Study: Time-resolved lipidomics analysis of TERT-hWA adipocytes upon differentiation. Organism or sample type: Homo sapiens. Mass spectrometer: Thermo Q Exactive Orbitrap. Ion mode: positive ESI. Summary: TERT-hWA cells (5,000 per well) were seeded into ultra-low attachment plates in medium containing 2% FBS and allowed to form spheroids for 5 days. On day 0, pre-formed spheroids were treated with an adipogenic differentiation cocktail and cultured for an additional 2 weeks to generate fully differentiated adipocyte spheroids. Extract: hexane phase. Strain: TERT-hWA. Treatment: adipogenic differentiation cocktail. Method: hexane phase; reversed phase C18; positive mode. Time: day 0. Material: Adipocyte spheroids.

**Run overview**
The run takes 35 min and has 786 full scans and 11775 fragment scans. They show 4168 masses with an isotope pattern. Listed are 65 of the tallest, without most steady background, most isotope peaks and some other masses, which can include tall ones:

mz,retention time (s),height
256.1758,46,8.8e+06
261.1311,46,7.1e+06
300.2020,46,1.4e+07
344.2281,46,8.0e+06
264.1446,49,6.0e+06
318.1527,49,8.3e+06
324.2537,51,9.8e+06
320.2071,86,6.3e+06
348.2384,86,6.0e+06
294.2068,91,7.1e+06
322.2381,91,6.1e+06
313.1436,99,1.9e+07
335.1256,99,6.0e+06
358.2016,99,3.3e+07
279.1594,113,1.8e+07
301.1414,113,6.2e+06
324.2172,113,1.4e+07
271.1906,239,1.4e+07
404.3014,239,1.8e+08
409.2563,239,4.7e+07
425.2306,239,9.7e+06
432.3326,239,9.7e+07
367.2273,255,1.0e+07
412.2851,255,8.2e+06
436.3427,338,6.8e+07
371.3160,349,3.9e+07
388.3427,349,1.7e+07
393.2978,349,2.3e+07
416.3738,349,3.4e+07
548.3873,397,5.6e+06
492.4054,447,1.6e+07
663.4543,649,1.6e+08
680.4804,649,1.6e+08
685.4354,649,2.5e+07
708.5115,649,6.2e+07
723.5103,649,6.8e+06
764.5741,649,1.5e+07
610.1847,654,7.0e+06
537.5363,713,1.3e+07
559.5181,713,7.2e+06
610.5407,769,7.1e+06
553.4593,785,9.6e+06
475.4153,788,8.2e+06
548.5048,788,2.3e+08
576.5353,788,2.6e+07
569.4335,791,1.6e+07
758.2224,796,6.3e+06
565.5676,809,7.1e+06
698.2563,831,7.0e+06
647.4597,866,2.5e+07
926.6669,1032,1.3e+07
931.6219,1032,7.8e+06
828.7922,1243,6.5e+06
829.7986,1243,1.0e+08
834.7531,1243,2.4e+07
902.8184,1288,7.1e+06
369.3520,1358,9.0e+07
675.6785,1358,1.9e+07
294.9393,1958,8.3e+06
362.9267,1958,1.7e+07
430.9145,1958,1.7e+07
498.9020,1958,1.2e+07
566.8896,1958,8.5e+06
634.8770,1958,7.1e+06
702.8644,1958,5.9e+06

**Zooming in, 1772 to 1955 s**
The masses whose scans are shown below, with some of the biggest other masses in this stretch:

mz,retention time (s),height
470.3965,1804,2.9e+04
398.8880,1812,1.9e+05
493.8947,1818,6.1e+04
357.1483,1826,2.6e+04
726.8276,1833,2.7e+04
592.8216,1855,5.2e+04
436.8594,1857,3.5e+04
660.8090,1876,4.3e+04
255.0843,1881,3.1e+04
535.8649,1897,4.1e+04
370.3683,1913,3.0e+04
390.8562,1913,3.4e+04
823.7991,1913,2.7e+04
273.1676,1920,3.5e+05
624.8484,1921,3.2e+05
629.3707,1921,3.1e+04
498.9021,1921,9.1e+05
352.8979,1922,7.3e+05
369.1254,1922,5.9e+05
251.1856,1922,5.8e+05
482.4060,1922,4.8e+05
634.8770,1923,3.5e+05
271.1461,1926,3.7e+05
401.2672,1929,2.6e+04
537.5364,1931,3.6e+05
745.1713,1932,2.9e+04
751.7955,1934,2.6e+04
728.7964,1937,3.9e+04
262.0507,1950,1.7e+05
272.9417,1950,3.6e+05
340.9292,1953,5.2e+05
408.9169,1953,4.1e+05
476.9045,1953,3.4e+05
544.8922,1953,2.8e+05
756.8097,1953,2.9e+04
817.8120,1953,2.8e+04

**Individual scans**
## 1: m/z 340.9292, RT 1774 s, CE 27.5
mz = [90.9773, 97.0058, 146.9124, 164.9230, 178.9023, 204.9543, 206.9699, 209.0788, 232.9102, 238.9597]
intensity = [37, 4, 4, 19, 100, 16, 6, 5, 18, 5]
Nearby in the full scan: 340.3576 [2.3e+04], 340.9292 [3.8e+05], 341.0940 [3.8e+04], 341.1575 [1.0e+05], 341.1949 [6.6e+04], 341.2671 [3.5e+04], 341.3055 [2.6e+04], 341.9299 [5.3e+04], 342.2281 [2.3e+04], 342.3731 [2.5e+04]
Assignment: Reads as inorganic or metal-containing ion. (p = 0.80)

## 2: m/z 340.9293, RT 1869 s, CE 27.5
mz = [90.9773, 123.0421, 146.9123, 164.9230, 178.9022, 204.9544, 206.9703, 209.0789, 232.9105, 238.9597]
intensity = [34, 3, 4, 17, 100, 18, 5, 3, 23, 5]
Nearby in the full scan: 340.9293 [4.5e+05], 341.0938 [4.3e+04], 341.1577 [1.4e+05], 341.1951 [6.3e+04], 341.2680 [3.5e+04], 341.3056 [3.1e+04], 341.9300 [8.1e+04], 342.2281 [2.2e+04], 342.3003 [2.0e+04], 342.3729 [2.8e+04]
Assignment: Reads as inorganic or metal-containing ion. (p = 0.80)

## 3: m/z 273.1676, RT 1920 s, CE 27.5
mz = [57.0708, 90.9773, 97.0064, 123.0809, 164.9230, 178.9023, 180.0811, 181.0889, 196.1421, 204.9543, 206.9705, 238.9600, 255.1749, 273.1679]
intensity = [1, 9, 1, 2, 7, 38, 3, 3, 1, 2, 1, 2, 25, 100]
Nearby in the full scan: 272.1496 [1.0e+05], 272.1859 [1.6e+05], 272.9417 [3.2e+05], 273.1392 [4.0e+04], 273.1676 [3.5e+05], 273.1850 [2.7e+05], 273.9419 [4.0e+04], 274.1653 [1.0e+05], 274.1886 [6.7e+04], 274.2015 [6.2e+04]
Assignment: Composition C12H26NaO5+; not identified further. Another ion of the same compound would help confirm this. The spectrum may be mixed.

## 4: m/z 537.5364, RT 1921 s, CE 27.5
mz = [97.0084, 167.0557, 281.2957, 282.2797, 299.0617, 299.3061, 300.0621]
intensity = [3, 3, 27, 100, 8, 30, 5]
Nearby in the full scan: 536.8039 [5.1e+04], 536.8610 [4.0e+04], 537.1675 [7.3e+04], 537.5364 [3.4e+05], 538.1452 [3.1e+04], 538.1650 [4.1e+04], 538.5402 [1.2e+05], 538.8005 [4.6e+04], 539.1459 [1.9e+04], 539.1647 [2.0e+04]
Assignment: Ion C34H69N2O2+, likely [M+H]+ of C34H68N2O2; structure open. This spectrum alone may not be enough to confirm it. (p = 0.70).
Assigned peaks: 281.2957 C18H37N2+ | 282.2797 C18H36NO+ | 299.3061 C18H39N2O+
Structure candidates for C34H68N2O2 [M+H]+, most likely first: N-[2-(hexadecanoylamino)ethyl]hexadecanamide, CCCCCCCCCCCCCCCC(=O)NCCNC(=O)CCCCCCCCCCCCCCC: 0.48 | other: 0.52

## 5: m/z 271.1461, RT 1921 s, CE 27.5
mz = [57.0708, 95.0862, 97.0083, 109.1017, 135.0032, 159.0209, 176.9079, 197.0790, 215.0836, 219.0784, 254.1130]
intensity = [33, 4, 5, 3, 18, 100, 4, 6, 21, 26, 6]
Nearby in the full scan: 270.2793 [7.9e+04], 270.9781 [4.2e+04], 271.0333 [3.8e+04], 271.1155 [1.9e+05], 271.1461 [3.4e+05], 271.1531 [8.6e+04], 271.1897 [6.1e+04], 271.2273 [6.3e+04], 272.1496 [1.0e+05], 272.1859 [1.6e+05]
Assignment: Ion formula probably C14H24O3P+. This spectrum alone may not be enough to confirm it. (p = 0.68) The spectrum may be mixed.
Assigned peaks: 57.0708 C4H9+ | 159.0209 C6H8O3P+ | 215.0836 C10H16O3P+ (loss of C4H8)
Structure candidates for C14H23O3P [M+H]+, most likely first: (2,4-ditert-butylphenyl) dihydrogen phosphite, CC(C)(C)c1ccc(OP(O)O)c(C(C)(C)C)c1: 0.23 | other: 0.77

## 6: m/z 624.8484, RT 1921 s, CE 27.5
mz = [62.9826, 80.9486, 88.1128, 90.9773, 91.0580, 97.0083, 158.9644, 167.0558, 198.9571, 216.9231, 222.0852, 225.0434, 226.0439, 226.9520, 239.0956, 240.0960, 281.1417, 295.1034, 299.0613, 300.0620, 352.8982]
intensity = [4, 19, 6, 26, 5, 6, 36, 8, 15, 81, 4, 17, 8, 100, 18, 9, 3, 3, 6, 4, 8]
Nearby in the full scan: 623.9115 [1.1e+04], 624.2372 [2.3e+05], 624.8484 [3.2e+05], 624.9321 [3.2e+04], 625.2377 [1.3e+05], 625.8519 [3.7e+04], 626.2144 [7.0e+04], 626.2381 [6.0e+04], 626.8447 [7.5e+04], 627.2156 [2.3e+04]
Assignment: Reads as inorganic or metal-containing ion. (p = 0.80)

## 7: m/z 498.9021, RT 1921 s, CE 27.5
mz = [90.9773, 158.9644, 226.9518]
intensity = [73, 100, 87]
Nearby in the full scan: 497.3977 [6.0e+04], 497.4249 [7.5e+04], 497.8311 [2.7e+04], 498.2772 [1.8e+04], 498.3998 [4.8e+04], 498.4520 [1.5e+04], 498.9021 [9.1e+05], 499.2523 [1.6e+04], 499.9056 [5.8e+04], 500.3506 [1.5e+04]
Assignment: Reads as salt cluster ion. (p = 0.96)

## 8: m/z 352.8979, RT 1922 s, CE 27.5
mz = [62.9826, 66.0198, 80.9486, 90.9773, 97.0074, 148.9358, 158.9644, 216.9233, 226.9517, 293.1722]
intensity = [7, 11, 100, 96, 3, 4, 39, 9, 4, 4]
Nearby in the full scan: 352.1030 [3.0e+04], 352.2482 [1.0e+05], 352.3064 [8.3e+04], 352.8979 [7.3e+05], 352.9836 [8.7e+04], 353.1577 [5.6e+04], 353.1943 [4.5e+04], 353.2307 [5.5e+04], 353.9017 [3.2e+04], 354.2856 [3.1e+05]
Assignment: Reads as inorganic or metal-containing ion. (p = 0.80)

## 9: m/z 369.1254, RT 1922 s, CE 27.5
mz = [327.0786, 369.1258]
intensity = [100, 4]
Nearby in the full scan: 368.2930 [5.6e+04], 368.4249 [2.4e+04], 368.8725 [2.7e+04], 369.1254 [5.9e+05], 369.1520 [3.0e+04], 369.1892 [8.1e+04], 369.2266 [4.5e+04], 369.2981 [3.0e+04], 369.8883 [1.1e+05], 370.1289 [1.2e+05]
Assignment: [M+H]+ of C21H21O4P; best candidate, uncertain: 2-Isopropylphenyl diphenyl phosphate, CC(C)c1ccccc1OP(=O)(Oc1ccccc1)Oc1ccccc1. (p = 0.57). Class: Organic phosphoric acids and derivatives.
Assigned peaks: 327.0786 C18H16O4P+ (loss of C3H6) | 369.1258 C21H22O4P+ precursor
Structure candidates for C21H21O4P [M+H]+, most likely first: 2-Isopropylphenyl diphenyl phosphate, CC(C)c1ccccc1OP(=O)(Oc1ccccc1)Oc1ccccc1: 0.57 | diphenyl (4-propan-2-ylphenyl) phosphate, CC(C)c1ccc(OP(=O)(Oc2ccccc2)Oc2ccccc2)cc1: 0.16 | other: 0.27

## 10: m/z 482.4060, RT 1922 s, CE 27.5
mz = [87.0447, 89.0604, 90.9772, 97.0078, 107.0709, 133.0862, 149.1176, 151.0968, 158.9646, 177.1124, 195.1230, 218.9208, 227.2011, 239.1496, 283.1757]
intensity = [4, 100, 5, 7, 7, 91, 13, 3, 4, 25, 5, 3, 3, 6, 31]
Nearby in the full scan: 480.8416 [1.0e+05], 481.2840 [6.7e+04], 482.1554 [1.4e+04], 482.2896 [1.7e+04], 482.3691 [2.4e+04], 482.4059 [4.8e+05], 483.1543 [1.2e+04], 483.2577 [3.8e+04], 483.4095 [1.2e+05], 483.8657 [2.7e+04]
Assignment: Ion C25H56NO7+, likely [M+NH4]+ of C25H52O7; structure open. (p = 0.90). Class: Organooxygen compounds.
Assigned peaks: 107.0709 C4H11O3+ | 149.1176 C7H17O3+ | 195.1230 C8H19O5+ | 239.1496 C10H23O6+ | 283.1757 C12H27O7+
Structure candidates for C25H52O7 [M+NH4]+, most likely first: CCCCCCCCCCCCCOCCOCCOCCOCCOCCOCCO: 0.27 | CCCCCCCCCCCC(C)OCCOCCOCCOCCOCCOCCO (in silico): 0.08 | other: 0.65

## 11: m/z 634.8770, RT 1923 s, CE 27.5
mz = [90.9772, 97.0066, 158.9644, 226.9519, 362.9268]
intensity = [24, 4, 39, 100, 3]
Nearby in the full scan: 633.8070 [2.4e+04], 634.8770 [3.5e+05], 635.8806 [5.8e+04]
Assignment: Reads as salt cluster ion. (p = 0.80)

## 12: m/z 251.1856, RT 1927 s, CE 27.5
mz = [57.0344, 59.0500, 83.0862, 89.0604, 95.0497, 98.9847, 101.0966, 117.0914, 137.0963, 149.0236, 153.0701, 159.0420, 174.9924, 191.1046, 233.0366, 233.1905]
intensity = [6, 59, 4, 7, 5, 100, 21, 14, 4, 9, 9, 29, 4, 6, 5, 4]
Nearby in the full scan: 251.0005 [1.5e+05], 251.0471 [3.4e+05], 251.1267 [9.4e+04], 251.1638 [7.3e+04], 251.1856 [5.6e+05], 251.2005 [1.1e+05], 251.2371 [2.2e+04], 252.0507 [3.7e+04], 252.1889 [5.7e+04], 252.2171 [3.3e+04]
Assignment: Ion C12H27O5+, likely [M+H]+ of C12H26O5; structure open. The spectrum may be mixed.

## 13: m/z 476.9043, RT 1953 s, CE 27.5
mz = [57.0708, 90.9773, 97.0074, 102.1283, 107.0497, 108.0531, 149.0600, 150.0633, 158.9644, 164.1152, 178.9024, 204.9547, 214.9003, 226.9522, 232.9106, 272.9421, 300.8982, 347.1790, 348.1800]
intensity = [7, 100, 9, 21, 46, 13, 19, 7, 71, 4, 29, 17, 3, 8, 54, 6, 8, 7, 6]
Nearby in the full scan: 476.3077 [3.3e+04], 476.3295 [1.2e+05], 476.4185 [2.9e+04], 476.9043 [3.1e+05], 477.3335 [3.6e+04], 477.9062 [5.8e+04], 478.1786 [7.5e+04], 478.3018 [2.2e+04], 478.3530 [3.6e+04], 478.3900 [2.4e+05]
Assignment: Reads as inorganic or metal-containing ion. (p = 0.80)

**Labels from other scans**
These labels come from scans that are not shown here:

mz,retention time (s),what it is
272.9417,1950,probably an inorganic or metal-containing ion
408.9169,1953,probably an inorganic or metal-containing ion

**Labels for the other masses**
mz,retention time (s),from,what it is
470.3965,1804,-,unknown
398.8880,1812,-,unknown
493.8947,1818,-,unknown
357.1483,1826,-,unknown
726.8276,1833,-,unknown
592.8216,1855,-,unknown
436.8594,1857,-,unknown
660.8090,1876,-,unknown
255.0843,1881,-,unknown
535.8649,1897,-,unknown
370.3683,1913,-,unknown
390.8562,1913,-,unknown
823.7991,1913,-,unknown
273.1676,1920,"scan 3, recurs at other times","probably C12H26NaO5+ (the spectrum may be mixed) (perhaps background, or a peak's tail)"
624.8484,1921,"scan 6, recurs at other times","probably an inorganic or metal-containing ion (perhaps background, or a peak's tail)"
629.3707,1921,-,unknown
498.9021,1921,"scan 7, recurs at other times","probably a salt cluster ion (perhaps background, or a peak's tail)"
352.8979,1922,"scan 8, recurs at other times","probably an inorganic or metal-containing ion (perhaps background, or a peak's tail)"
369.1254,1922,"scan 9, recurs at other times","tentatively 2-Isopropylphenyl diphenyl phosphate, C21H21O4P [M+H]+, usually a lab contaminant (perhaps background, or a peak's tail)"
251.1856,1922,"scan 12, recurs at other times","probably C12H26O5 [M+H]+ (the spectrum may be mixed) (perhaps background, or a peak's tail)"
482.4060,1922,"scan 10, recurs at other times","probably C25H52O7 [M+NH4]+ (perhaps background, or a peak's tail)"
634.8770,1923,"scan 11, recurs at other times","probably a salt cluster ion (perhaps background, or a peak's tail)"
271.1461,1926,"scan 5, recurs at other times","tentatively C14H24O3P+ (the spectrum may be mixed) (perhaps background, or a peak's tail)"
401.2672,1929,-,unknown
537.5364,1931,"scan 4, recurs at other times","probably C34H68N2O2 [M+H]+ (perhaps background, or a peak's tail)"
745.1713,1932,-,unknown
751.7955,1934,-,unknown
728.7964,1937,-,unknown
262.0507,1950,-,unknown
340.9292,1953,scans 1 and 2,probably an inorganic or metal-containing ion
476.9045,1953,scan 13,probably an inorganic or metal-containing ion
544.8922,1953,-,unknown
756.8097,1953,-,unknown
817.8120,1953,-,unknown